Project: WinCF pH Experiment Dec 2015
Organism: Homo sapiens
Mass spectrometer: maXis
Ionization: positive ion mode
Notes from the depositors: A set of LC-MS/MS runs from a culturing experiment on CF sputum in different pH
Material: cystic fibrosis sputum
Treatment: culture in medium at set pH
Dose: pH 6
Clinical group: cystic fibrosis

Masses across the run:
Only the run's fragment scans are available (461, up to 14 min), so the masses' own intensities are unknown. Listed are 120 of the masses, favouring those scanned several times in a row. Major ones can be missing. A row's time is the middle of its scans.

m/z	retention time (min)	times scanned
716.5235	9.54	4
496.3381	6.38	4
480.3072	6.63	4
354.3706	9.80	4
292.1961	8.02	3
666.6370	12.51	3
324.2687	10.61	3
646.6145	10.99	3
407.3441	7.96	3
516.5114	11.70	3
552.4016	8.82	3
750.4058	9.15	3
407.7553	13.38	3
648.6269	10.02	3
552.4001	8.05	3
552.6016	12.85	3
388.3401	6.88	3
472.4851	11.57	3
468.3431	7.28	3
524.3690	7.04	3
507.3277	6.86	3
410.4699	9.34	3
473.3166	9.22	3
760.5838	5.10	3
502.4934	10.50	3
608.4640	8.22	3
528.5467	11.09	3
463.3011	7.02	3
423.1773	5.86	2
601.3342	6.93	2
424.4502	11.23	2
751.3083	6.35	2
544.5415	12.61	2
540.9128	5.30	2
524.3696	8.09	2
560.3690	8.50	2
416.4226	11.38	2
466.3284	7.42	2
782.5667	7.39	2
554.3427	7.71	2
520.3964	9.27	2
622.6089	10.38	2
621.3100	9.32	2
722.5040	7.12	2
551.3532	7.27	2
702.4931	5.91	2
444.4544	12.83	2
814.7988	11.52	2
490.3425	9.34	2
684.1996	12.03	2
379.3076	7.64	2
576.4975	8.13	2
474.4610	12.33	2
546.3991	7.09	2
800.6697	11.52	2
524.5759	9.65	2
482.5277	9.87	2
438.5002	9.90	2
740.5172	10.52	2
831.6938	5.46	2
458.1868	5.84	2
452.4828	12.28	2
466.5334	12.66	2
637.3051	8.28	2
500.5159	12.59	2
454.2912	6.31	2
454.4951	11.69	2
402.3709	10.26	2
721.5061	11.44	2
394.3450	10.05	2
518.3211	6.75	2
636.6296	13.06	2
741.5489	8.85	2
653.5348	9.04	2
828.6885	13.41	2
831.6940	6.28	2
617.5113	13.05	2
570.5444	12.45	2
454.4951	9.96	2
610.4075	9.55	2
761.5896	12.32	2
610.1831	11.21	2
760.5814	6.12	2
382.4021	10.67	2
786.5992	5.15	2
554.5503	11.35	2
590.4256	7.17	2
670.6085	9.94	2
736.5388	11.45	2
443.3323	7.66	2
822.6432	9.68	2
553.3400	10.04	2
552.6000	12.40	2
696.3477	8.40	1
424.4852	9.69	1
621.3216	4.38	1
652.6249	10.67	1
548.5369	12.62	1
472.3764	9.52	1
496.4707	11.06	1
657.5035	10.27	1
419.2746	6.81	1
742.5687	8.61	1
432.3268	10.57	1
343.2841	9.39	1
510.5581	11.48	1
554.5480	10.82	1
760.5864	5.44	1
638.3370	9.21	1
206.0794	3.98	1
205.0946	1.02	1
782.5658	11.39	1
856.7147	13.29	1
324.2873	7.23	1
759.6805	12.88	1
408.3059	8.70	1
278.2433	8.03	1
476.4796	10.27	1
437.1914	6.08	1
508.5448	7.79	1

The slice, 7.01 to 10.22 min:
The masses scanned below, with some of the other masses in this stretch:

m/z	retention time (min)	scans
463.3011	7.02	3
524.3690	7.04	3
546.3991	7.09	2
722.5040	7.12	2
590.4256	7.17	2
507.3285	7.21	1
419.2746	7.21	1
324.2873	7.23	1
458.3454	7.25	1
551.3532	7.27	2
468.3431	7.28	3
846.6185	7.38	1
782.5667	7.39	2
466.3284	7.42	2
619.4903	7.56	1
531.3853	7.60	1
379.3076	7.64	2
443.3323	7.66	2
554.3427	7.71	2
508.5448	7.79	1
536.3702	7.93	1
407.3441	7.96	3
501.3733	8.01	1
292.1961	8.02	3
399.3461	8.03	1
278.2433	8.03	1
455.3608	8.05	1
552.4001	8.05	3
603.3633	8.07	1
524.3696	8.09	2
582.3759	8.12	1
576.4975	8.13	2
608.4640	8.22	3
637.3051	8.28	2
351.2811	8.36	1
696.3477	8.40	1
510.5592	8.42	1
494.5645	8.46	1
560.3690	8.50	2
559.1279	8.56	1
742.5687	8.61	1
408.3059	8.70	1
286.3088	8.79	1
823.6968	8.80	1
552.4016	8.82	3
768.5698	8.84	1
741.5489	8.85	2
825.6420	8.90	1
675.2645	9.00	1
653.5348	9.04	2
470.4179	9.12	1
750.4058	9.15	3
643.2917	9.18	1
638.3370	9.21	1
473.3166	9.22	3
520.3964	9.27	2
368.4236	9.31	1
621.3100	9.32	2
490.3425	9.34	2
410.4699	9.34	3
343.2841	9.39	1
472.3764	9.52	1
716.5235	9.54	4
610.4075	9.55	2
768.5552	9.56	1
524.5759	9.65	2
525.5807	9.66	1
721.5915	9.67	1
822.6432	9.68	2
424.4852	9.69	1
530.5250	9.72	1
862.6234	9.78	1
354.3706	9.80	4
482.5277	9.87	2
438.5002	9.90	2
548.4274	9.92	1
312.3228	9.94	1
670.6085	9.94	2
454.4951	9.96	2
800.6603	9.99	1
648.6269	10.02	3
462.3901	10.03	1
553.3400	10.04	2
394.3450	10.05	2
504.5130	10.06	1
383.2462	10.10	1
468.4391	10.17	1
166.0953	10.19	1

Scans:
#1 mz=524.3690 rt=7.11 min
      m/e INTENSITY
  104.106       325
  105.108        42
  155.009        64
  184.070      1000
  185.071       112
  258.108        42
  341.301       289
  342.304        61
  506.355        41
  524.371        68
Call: Composition C26H55NO7P+; not identified further.

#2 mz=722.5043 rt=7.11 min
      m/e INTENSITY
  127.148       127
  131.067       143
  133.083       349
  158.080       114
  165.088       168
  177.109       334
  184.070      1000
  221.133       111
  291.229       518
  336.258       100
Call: Tentative composition C41H73NO7P+. A better scan would help confirm this.

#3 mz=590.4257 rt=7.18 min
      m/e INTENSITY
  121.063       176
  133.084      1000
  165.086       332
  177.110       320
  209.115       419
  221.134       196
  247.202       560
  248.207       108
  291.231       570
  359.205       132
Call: Tentative composition C31H60NO9+. A better scan would help confirm this. Some main peaks are unassigned, so the spectrum may be mixed.

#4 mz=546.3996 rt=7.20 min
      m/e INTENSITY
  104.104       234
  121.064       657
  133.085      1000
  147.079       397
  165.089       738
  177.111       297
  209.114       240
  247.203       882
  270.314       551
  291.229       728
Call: Tentative composition C29H56NO8+. Estimated probability 0.64. Class: Phenol ethers.
Annotated peaks:
  121.064 C8H9O+
  247.203 C17H27O+
  270.314 C18H40N+
  291.229 C19H31O2+

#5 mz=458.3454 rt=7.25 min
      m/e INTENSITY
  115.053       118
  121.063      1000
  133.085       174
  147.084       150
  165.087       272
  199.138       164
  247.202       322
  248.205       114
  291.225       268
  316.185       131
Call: Tentative composition C25H48NO6+. Some main peaks are unassigned, so the spectrum may be mixed.

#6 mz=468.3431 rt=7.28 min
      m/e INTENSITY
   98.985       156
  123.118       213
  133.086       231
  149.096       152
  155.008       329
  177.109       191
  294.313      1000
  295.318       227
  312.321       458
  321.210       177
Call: Composition C23H51NO6P+; not identified further. A better scan would help confirm this.

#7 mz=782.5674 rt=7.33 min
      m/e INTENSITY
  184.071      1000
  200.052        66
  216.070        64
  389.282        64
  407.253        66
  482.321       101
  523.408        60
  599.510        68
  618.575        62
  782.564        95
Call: Likely formula C44H80NO8P ([M+H]+, ion C44H81NO8P+). Estimated probability 0.90. Class: Glycerophospholipids.
Annotated peaks:
  407.253 C20H40O6P+
  482.321 C23H49NO7P+
  523.408 C28H60O6P+
  782.564 C44H81NO8P+ precursor

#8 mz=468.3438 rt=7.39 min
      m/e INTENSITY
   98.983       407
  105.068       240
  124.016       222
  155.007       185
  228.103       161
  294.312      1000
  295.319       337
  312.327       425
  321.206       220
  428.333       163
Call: Tentative composition C23H51NO6P+. A better scan would help confirm this.

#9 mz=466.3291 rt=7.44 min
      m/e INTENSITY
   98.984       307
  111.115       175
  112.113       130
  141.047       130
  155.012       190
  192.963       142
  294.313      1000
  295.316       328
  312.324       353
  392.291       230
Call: A weak lead: LPE O-18:1, C23H48NO6P, [M+H]+. A better scan would help confirm this. Estimated probability 0.67.
Annotated peaks:
  98.984 H4O4P+
  111.115 C8H15+
  294.313 C20H40N+
  312.324 C20H42NO+
  392.291 C20H43NO4P+ loss of C3H6O2

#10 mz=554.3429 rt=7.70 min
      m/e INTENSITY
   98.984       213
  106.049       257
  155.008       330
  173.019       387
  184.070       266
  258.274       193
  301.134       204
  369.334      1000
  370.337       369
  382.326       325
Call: A weak lead: PS O-20:0, C26H52NO9P, [M+H]+.

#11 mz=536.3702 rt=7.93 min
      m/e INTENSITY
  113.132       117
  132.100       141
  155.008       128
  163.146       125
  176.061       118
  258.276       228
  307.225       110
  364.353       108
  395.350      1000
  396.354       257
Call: lysophosphatidylethanolamine; LPE 22:1; C27H54NO7P; [M+H]+. The chain is known only by its carbons and double bonds.
Annotated peaks:
  113.132 C8H17+
  364.353 C24H46NO+
  395.350 C25H47O3+

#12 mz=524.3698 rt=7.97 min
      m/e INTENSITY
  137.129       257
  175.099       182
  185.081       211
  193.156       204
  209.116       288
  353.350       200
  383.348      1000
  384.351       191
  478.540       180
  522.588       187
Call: Tentative composition C26H55NO7P+.

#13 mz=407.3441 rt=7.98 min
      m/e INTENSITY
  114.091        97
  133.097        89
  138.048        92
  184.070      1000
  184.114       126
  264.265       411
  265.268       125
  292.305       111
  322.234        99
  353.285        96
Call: Small ions: 114.091 C6H12NO+. No confident formula. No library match.

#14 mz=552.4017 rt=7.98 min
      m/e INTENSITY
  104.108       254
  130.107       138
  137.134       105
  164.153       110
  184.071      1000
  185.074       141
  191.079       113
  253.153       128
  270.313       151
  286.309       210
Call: Composition C28H59NO7P+; not identified further. A better scan would help confirm this.

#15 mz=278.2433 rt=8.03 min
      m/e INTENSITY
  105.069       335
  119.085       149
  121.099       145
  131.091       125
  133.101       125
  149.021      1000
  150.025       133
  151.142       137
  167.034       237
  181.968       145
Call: No confident formula. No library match.

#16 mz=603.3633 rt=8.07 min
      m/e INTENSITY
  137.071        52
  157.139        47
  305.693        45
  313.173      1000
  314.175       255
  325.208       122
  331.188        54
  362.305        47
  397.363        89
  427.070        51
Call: Composition C36H52NaO6+; not identified further. A better scan would help confirm this. Some main peaks are unassigned, so the spectrum may be mixed.

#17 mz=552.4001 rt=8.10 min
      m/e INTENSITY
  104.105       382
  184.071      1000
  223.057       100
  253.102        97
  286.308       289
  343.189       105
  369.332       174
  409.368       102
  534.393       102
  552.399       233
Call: Composition C28H59NO7P+; not identified further. A better scan would help confirm this.

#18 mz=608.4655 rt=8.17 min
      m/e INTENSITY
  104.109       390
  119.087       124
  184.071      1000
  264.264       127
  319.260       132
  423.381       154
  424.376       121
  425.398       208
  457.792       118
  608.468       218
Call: Likely formula C32H66NO7P ([M+H]+, ion C32H67NO7P+). A better scan would help confirm this. Estimated probability 0.74.
Annotated peaks:
  319.260 C21H35O2+
  423.381 C27H51O3+
  424.376 C26H50NO3+
  425.398 C27H53O3+
  608.468 C32H67NO7P+ precursor

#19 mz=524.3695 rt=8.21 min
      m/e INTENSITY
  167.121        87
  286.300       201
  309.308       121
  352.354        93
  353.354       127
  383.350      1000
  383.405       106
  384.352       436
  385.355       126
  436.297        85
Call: [M+H]+ of LPE 21:0, C26H54NO7P (rule-based lipid annotation).
Annotated peaks:
  352.354 C23H46NO+
  383.350 C24H47O3+
  436.297 C25H43NO3P+

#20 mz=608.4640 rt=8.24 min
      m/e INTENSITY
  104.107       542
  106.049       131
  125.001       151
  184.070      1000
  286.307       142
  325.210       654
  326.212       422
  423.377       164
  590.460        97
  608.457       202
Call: Composition C32H67NO7P+; not identified further.

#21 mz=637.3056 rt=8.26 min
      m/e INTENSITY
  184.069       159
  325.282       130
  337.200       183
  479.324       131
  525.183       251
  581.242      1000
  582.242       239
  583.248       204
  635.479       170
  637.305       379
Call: Losses from the precursor: C4H8 to 581.242. No confident formula. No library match.

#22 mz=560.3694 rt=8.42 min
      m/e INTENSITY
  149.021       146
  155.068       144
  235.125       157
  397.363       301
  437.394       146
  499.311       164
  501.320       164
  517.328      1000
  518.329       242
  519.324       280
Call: A weak lead: LPE 22:0, C27H56NO7P, [M+Na]+. A better scan would help confirm this. Estimated probability 0.65.
Annotated peaks:
  155.068 C6H12NaO3+
  437.394 C26H54NaO3+
  499.311 C25H49NaO6P+ loss of C2H7NO
  517.328 C25H51NaO7P+ loss of C2H5N

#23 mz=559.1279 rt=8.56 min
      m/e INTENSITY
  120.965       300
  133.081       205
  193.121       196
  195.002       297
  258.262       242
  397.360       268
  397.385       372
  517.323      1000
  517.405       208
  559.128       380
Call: No confident formula. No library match.

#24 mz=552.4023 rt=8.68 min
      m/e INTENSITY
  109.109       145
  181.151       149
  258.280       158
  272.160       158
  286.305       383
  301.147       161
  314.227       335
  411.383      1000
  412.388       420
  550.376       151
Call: Tentative composition C28H59NO7P+. A better scan would help confirm this.

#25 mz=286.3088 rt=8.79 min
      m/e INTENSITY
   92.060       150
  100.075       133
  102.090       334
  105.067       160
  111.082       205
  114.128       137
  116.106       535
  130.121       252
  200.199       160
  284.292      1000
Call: Tentative composition C18H40NO+.

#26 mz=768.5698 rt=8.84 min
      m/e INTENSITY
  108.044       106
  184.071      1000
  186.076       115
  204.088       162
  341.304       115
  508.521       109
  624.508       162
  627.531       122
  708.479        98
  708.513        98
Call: Tentative composition C40H83NO10P+. Estimated probability 0.58.
Annotated peaks:
  341.304 C21H41O3+
  624.508 C37H71NO4P+
  708.513 C37H75NO9P+ loss of C3H8O

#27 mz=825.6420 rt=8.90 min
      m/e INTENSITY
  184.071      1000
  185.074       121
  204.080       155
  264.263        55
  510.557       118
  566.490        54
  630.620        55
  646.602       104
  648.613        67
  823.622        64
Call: Tentative composition C47H90N2O7P+.

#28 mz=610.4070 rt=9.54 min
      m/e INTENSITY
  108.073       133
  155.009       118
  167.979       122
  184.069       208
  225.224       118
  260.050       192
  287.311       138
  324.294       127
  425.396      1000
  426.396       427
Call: A weak lead: LPS 24:0, C30H60NO9P, [M+H]+. Estimated probability 0.58.
Annotated peaks:
  155.009 C3H8O5P+
  425.396 C27H53O3+

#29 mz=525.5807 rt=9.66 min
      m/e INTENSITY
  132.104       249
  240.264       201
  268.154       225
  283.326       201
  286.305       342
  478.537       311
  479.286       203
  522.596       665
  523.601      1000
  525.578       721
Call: No confident formula. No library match.

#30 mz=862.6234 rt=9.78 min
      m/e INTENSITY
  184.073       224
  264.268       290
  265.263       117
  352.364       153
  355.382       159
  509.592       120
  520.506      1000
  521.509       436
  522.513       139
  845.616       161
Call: Probably Hex2Cer 34:1;O2, C46H87NO13, as [M+H]+. Estimated probability 0.82.
Annotated peaks:
  264.268 C18H34N+
  520.506 C34H66NO2+
  845.616 C46H87NO12+•

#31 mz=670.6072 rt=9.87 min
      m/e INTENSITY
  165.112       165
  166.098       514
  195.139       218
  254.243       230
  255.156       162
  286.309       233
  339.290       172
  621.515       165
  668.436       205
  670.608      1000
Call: Composition C42H81NNaO3+; not identified further. This ion alone may not settle the call.

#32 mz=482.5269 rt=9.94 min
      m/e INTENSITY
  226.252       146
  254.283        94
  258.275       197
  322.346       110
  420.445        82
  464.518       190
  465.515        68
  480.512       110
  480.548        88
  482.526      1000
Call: Tentative composition C32H68NO+. A better scan would help confirm this.

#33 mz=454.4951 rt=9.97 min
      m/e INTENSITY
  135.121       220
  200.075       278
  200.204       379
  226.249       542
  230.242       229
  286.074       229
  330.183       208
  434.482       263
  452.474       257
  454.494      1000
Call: Tentative composition C30H64NO+. A better scan would help confirm this. Some main peaks are unassigned, so the spectrum may be mixed.

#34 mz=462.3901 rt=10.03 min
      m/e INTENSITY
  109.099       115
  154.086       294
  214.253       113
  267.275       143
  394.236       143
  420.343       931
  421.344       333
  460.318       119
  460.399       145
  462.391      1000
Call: Tentative composition C27H53NNaO3+. This ion alone may not settle the call. Estimated probability 0.79.
Annotated peaks:
  154.086 C8H12NO2+
  214.253 C14H32N+
  420.343 C24H47NNaO3+ loss of C3H6
  462.391 C27H53NNaO3+ precursor

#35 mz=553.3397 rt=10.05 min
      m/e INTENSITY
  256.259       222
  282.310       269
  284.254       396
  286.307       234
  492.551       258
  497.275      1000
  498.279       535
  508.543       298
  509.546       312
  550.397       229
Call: No confident formula. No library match.

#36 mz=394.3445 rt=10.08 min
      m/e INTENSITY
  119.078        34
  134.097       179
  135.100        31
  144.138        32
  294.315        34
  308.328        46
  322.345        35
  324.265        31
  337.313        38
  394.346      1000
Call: Tentative composition C28H44N+. A better scan would help confirm this.

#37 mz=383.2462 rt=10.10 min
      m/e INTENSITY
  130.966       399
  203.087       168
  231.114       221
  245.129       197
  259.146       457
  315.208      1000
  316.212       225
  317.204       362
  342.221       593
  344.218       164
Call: Tentative composition C27H31N2+. A better scan would help confirm this.

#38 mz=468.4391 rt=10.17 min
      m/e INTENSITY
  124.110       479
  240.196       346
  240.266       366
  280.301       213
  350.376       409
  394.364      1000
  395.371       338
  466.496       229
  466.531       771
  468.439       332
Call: Tentative composition C29H58NO3+. Some main peaks are unassigned, so the spectrum may be mixed.

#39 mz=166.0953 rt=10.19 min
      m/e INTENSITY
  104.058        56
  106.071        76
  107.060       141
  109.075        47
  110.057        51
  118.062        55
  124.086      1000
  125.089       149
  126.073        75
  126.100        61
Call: Tentative composition C8H12N3O+. A better scan would help confirm this. Estimated probability 0.60.
Annotated peaks:
  107.060 C6H7N2+ loss of C2H5NO
  109.075 C6H9N2+ loss of C2H3NO
  124.086 C6H10N3+ loss of C2H2O

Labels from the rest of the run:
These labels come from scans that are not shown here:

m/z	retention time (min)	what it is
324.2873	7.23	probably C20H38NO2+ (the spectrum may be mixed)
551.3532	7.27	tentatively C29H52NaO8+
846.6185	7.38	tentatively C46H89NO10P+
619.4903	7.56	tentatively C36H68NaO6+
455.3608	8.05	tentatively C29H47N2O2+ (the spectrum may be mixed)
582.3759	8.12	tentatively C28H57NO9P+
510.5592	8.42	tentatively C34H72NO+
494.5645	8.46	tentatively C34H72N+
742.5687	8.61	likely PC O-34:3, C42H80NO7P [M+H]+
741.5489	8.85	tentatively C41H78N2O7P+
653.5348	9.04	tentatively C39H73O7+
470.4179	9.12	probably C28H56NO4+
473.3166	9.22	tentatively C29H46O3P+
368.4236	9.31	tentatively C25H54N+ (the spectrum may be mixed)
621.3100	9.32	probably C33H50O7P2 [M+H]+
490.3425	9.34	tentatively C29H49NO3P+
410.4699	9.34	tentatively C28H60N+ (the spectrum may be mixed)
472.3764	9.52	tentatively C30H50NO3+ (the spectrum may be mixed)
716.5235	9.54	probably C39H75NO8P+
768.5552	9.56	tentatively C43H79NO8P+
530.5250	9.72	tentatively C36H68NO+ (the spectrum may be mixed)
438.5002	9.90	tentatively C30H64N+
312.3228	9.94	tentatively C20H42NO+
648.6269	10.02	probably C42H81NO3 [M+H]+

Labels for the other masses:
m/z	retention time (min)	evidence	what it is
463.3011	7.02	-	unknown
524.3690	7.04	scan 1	probably C26H55NO7P+
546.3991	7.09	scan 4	tentatively C29H56NO8+, in a PEG-type series, so probably a contaminant
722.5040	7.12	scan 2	tentatively C41H73NO7P+
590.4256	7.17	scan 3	tentatively C31H60NO9+ (the spectrum may be mixed), in a PEG-type series, so probably a contaminant
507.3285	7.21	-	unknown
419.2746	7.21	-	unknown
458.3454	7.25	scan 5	tentatively C25H48NO6+ (the spectrum may be mixed), in a PEG-type series, so probably a contaminant
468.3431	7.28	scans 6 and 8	probably C23H51NO6P+
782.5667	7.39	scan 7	probably C44H80NO8P [M+H]+
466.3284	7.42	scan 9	tentatively LPE O-18:1, C23H48NO6P [M+H]+
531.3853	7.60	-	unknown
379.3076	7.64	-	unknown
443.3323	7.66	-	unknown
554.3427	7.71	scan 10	tentatively PS O-20:0, C26H52NO9P [M+H]+
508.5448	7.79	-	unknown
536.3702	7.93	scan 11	LPE 22:1, C27H54NO7P [M+H]+
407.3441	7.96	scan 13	unknown
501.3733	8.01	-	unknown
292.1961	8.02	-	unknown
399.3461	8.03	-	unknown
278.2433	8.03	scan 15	unknown
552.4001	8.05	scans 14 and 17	probably C28H59NO7P+
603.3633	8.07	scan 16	probably C36H52NaO6+ (the spectrum may be mixed)
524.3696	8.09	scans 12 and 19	LPE 21:0, C26H54NO7P [M+H]+
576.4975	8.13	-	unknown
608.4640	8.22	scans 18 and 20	probably C32H66NO7P [M+H]+
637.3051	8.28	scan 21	unknown
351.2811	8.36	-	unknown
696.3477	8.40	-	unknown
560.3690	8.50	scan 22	tentatively LPE 22:0, C27H56NO7P [M+Na]+
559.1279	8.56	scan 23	unknown
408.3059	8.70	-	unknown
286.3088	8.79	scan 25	tentatively C18H40NO+
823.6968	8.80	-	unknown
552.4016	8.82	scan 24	tentatively C28H59NO7P+
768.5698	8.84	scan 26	tentatively C40H83NO10P+
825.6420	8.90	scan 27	tentatively C47H90N2O7P+
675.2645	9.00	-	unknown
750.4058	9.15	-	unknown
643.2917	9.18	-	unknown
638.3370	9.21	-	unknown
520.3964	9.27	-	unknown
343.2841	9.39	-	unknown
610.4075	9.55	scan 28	tentatively LPS 24:0, C30H60NO9P [M+H]+
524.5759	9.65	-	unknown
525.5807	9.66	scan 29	unknown
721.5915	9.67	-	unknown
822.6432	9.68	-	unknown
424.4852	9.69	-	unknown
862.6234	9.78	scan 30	likely Hex2Cer 34:1;O2, C46H87NO13 [M+H]+
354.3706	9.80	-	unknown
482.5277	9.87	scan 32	tentatively C32H68NO+
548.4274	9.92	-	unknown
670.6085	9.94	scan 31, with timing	probably [M+Na]+ of the molecule that gives 648.6269 (C42H81NO3)
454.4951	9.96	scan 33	tentatively C30H64NO+ (the spectrum may be mixed)
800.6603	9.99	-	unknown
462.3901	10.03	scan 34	tentatively C27H53NNaO3+
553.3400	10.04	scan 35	unknown
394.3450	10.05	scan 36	tentatively C28H44N+
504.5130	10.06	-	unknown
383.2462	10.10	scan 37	tentatively C27H31N2+
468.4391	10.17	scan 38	tentatively C29H58NO3+ (the spectrum may be mixed)
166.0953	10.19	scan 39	tentatively C8H12N3O+

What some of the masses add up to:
- At 10.02 min, 2 masses probably come from one molecule, C42H81NO3: 648.6269 [M+H]+ and 670.6085 [M+Na]+.